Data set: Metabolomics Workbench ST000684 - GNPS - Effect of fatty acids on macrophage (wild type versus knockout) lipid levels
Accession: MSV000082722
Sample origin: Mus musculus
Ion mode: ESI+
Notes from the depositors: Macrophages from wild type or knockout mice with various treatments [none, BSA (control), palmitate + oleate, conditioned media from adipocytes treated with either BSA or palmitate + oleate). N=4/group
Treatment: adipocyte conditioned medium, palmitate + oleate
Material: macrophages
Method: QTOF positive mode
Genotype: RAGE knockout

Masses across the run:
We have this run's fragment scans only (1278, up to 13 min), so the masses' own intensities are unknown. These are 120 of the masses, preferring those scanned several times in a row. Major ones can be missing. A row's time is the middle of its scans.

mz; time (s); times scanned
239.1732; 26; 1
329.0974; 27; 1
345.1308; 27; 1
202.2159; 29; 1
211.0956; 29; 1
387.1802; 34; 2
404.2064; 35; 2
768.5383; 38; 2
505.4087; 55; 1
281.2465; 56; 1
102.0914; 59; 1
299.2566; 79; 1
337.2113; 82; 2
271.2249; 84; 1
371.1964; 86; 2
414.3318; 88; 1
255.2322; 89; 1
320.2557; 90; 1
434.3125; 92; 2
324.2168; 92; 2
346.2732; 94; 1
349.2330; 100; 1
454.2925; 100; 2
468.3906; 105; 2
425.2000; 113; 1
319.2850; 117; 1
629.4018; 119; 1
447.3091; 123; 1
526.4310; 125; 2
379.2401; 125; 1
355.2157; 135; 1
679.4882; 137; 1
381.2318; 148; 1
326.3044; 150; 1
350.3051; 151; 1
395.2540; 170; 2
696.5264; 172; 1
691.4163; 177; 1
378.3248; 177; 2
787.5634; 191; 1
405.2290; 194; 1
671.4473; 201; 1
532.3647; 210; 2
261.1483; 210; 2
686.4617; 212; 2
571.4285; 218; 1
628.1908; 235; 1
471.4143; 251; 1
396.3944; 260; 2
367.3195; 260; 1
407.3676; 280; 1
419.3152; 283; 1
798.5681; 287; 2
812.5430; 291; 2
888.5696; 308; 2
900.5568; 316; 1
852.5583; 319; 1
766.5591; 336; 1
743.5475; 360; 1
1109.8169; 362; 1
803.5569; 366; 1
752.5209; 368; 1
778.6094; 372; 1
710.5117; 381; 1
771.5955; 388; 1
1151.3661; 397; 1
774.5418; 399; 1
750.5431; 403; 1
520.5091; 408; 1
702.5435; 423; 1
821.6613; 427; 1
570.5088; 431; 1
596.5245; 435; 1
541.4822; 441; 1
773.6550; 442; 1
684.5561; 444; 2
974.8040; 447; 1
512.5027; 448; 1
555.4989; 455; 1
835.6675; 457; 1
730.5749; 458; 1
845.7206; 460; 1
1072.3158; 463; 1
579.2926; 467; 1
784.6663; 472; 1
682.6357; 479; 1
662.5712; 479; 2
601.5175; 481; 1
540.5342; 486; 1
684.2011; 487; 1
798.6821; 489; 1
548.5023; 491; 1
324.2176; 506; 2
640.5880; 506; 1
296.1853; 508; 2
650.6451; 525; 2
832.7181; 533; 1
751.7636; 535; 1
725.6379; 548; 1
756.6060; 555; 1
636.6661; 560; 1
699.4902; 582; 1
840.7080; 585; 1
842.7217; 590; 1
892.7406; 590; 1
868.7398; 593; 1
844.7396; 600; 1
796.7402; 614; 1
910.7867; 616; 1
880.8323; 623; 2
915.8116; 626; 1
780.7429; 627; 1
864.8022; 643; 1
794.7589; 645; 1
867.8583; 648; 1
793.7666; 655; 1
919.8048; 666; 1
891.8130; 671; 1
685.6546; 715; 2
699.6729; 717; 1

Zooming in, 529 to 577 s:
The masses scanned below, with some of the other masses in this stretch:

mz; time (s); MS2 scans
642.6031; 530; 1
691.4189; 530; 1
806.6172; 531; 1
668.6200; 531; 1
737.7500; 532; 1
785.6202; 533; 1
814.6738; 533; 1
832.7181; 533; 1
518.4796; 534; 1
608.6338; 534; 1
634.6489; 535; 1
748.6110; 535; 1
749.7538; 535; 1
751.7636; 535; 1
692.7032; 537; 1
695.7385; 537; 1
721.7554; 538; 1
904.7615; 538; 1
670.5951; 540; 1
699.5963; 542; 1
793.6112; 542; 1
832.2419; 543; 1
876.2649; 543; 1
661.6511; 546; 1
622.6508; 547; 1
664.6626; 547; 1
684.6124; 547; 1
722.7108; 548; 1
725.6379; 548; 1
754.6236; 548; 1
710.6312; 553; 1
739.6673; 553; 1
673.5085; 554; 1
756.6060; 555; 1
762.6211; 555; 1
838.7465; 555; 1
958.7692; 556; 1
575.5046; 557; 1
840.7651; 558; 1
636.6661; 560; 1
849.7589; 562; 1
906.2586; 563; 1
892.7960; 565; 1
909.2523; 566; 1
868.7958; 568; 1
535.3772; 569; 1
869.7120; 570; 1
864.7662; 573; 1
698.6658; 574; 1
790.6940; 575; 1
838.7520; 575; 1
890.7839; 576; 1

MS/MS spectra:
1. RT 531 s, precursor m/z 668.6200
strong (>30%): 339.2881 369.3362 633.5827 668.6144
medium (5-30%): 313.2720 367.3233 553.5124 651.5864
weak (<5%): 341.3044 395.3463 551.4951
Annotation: Fragments are those of a diacylglycerol. Mass fits DG 18:1_20:0, C41H78O5, as [M+NH4]+.
Assigned peaks: m/z 313.2720 C19H37O3+ | m/z 339.2881 C21H39O3+ | m/z 369.3362 C23H45O3+ | m/z 633.5827 C41H77O4+ (loss of H2O + NH3) | m/z 668.6144 C41H82NO5+ (precursor)

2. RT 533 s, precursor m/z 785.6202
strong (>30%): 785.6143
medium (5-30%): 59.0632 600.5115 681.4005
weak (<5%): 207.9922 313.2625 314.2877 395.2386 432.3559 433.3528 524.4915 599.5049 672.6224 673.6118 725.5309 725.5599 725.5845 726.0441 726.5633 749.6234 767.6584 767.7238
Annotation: A weak lead: PC O-36:4, C44H82NO7P, [M+NH4]+. This scan alone may not settle the call.
Assigned peaks: m/z 207.9922 C9H5O4P+• | m/z 313.2625 C21H33N2+ | m/z 600.5115 C35H71NO4P+ (loss of C9H15NO3) | m/z 725.5309 C41H76NO7P+• | m/z 725.5599 C41H78N2O6P+ (loss of C3H8O) | m/z 725.5845 C43H82O6P+ (loss of CH4N2O) | m/z 726.5633 C41H79N2O6P+• | m/z 785.6143 C44H86N2O7P+ (precursor)

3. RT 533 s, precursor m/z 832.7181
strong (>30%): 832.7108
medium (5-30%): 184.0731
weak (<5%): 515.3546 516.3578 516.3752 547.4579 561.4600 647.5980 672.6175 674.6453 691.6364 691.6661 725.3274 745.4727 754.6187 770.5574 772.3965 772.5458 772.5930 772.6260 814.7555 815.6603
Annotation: Lipid: PC O-40:0 (C48H98NO7P, [M+H]+). Sum composition; the individual chains are not resolved.
Assigned peaks: m/z 184.0731 C5H15NO4P+ | m/z 691.6364 C41H88O5P+ (loss of C7H11NO2) | m/z 832.7108 C48H99NO7P+ (precursor)

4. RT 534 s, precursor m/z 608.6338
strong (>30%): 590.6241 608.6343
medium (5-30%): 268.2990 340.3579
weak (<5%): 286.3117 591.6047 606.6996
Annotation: Ion C40H82NO2+, likely [M+H]+ of C40H81NO2; structure open. Likely class: Fatty Acyls.
Assigned peaks: m/z 268.2990 C18H38N+ | m/z 340.3579 C22H46NO+ | m/z 590.6241 C40H80NO+ (loss of H2O) | m/z 608.6343 C40H82NO2+ (precursor)

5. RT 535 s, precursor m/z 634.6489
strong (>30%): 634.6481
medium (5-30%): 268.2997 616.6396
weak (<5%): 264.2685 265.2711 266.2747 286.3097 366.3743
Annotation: Ion formula C42H84NO2+; adduct and structure open.
Assigned peaks: m/z 264.2685 C18H34N+ | m/z 268.2997 C18H38N+ | m/z 286.3097 C18H40NO+ | m/z 366.3743 C24H48NO+ | m/z 616.6396 C42H82NO+ (loss of H2O) | m/z 634.6481 C42H84NO2+ (precursor)

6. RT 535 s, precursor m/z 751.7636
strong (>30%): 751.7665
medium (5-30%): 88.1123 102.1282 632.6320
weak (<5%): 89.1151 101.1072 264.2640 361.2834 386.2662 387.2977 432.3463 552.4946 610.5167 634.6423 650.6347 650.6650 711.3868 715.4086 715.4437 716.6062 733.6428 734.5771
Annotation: Fragments with one fitting formula: 102.1282 C6H16N+, 101.1072 C5H13N2+, 88.1123 C5H14N+. Formula candidates: C48H99N2O3+ 0.17.

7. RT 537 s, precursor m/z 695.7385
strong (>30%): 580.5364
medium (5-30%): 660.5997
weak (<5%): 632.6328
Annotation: Likely inorganic or metal-containing ion.

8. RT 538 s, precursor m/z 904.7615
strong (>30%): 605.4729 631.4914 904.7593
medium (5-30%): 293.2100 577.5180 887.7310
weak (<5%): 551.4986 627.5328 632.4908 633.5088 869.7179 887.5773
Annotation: Level 3: C55H98O8 | [M+NH4]+ | TG 52:4;O2 or isomer.
Assigned peaks: m/z 293.2100 C18H29O3+ | m/z 577.5180 C37H69O4+ | m/z 627.5328 C41H71O4+ | m/z 631.4914 C39H67O6+ | m/z 632.4908 C38H66NO6+ | m/z 887.7310 C55H99O8+ (loss of NH3) | m/z 904.7593 C55H102NO8+ (precursor)

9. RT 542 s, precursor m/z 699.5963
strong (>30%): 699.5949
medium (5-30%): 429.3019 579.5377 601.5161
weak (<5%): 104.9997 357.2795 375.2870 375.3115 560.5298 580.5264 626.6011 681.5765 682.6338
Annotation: Likely inorganic or metal-containing ion.

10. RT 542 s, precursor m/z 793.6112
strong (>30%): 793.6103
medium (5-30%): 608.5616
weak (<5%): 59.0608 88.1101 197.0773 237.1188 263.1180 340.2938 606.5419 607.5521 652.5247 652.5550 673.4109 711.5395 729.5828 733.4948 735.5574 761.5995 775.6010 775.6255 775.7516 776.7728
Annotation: Precursor loses H2O to 775.6010. Fragments with one fitting formula: 59.0608 C2H7N2+.

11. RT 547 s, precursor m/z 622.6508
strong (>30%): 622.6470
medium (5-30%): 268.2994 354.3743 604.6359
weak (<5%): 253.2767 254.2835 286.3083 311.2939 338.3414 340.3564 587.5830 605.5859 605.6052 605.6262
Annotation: Ion formula C41H84NO2+; adduct and structure open. Likely class: Fatty Acyls.
Assigned peaks: m/z 268.2994 C18H38N+ | m/z 311.2939 C20H39O2+ | m/z 338.3414 C22H44NO+ | m/z 354.3743 C23H48NO+ | m/z 604.6359 C41H82NO+ (loss of H2O) | m/z 622.6470 C41H84NO2+ (precursor)

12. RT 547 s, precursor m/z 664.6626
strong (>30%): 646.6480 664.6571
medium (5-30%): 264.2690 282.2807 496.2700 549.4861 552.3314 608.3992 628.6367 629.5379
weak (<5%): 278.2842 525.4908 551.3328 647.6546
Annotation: Ion C43H86NO3+, likely [M+H]+ of C43H85NO3; structure open. Likely class: Sphingolipids. This scan alone may not settle the call.
Assigned peaks: m/z 264.2690 C18H34N+ | m/z 628.6367 C43H82NO+ (loss of 2 H2O) | m/z 646.6480 C43H84NO2+ (loss of H2O) | m/z 664.6571 C43H86NO3+ (precursor)

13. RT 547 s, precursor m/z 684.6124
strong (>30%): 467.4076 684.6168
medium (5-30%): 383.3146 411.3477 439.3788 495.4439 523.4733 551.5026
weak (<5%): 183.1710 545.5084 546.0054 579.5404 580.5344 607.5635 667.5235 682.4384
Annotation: [M+NH4]+ of TG 38:0, C41H78O6 (rule-based lipid annotation). Sum composition; the individual chains are not resolved.
Assigned peaks: m/z 383.3146 C23H43O4+ | m/z 411.3477 C25H47O4+ | m/z 439.3788 C27H51O4+ | m/z 467.4076 C29H55O4+ | m/z 523.4733 C33H63O4+ (loss of C8H19NO2) | m/z 551.5026 C35H67O4+ (loss of C6H15NO2) | m/z 684.6168 C41H82NO6+ (precursor)

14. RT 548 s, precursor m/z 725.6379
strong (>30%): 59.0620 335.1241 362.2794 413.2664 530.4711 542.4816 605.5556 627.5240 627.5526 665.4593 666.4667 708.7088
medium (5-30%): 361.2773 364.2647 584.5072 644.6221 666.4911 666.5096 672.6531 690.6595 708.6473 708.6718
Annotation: Best ion formula, uncertain: C43H85N2O6+. Another ion of the same compound would help confirm this.

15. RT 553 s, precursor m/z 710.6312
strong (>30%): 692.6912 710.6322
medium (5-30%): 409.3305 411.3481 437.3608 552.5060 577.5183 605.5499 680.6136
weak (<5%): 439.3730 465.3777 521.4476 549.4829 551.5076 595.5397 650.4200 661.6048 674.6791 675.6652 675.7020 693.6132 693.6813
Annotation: Level 3: TG 40:1 | C43H80O6 | [M+NH4]+. Only the total of carbons and double bonds is known.
Assigned peaks: m/z 409.3305 C25H45O4+ | m/z 411.3481 C25H47O4+ | m/z 437.3608 C27H49O4+ | m/z 577.5183 C37H69O4+ (loss of C6H15NO2) | m/z 605.5499 C39H73O4+ (loss of C4H11NO2) | m/z 710.6322 C43H84NO6+ (precursor)

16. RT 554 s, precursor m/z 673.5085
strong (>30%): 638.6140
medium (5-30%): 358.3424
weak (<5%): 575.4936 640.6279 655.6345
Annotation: Likely inorganic or metal-containing ion.

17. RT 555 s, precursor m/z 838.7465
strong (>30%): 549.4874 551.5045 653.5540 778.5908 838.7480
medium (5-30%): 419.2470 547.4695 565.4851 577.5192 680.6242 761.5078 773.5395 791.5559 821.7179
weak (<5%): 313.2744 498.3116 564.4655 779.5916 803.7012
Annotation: Best ion formula, uncertain: C51H100NO7+. This scan alone may not settle the call.

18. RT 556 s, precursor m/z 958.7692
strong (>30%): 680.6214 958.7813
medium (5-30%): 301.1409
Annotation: Best ion formula, uncertain: C56H105NNaO9+. Another ion of the same compound would help confirm this.
Assigned peaks: m/z 301.1409 C16H22NaO4+ | m/z 680.6214 C42H82NO5+

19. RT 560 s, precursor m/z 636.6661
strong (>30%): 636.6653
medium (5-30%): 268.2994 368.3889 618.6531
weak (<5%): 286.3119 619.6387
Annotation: Tentatively N-[(2S,3R)-3-hydroxyoctadecan-2-yl]tetracosanamide, CCCCCCCCCCCCCCCCCCCCCCCC(=O)NC(C)C(O)CCCCCCCCCCCCCCC or a related isomer (C42H85NO2, [M+H]+).
Assigned peaks: m/z 268.2994 C18H38N+ | m/z 368.3889 C24H50NO+ | m/z 618.6531 C42H84NO+ (loss of H2O) | m/z 619.6387 C42H83O2+ (loss of NH3) | m/z 636.6653 C42H86NO2+ (precursor)

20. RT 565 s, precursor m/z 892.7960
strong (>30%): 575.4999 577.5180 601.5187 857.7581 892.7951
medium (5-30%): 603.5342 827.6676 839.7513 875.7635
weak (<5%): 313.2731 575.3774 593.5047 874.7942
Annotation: Ion C55H106NO7+, likely [M+NH4]+ of C55H102O7; structure open.
Assigned peaks: m/z 575.4999 C37H67O4+ | m/z 577.5180 C37H69O4+ | m/z 603.5342 C39H71O4+ | m/z 839.7513 C55H99O5+ (loss of 2 H2O + NH3) | m/z 857.7581 C55H101O6+ (loss of H2O + NH3) | m/z 892.7951 C55H106NO7+ (precursor)

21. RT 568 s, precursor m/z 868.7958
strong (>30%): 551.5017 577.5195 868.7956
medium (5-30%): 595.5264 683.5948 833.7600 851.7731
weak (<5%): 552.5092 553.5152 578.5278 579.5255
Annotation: Best ion formula, uncertain: C53H106NO7+. Likely class: Glycerolipids.
Assigned peaks: m/z 551.5017 C35H67O4+ | m/z 595.5264 C37H71O5+ | m/z 833.7600 C53H101O6+ (loss of H2O + NH3) | m/z 851.7731 C53H103O7+ (loss of NH3) | m/z 868.7956 C53H106NO7+ (precursor)

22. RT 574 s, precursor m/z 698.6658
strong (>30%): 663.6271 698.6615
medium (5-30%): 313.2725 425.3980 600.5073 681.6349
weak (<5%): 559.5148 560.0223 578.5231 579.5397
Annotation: Fragments are those of a diacylglycerol. Mass fits DG 16:0_24:0, C43H84O5, as [M+NH4]+. Branching and the place of the chain on the backbone are not determined.
Assigned peaks: m/z 313.2725 C19H37O3+ | m/z 425.3980 C27H53O3+ | m/z 663.6271 C43H83O4+ (loss of H2O + NH3) | m/z 681.6349 C43H85O5+ (loss of NH3) | m/z 698.6615 C43H88NO5+ (precursor)

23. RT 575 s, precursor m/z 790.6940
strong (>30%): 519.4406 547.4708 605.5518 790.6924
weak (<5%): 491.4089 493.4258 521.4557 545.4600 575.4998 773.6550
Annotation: Lipid: TG 46:3 (C49H88O6, [M+NH4]+). Only the total of carbons and double bonds is known.
Assigned peaks: m/z 491.4089 C31H55O4+ | m/z 519.4406 C33H59O4+ | m/z 547.4708 C35H63O4+ | m/z 605.5518 C39H73O4+ (loss of C10H19NO2) | m/z 790.6924 C49H92NO6+ (precursor)

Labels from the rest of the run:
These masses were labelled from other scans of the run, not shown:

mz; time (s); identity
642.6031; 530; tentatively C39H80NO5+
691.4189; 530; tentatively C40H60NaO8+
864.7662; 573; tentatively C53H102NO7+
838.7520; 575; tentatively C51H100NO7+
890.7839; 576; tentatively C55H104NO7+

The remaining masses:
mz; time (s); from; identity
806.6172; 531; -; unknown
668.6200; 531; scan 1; DG 18:1_20:0, C41H78O5 [M+NH4]+
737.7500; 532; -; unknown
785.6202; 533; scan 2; tentatively PC O-36:4, C44H82NO7P [M+NH4]+
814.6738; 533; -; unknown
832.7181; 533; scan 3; PC O-40:0, C48H98NO7P [M+H]+
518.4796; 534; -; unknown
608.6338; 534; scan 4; probably C40H81NO2 [M+H]+
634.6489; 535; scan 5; C42H84NO2+
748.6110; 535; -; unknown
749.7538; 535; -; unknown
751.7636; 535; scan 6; unknown
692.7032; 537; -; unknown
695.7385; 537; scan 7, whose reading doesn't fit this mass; unknown
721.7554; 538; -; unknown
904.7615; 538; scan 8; tentatively TG 52:4;O2 or an isomer, C55H98O8 [M+NH4]+
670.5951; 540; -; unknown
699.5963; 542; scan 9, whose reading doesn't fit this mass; unknown
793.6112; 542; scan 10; unknown
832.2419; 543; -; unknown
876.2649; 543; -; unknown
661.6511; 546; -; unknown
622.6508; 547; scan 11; C41H84NO2+
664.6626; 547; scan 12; probably C43H85NO3 [M+H]+
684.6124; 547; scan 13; TG 38:0, C41H78O6 [M+NH4]+
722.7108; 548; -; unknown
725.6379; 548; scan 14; tentatively C43H85N2O6+
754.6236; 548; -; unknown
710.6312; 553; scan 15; TG 40:1, C43H80O6 [M+NH4]+
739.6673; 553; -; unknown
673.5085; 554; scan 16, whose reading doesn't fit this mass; unknown
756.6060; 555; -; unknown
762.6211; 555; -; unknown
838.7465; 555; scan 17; tentatively C51H100NO7+
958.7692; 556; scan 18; tentatively C56H105NNaO9+
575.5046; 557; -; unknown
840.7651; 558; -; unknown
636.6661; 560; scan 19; tentatively N-[(2S,3R)-3-hydroxyoctadecan-2-yl]tetracosanamide or an isomer, C42H85NO2 [M+H]+
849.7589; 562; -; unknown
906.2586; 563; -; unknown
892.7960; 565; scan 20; probably C55H102O7 [M+NH4]+
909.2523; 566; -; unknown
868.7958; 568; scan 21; tentatively C53H106NO7+
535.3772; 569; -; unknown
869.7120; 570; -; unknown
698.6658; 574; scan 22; DG 16:0_24:0, C43H84O5 [M+NH4]+
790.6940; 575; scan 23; TG 46:3, C49H88O6 [M+NH4]+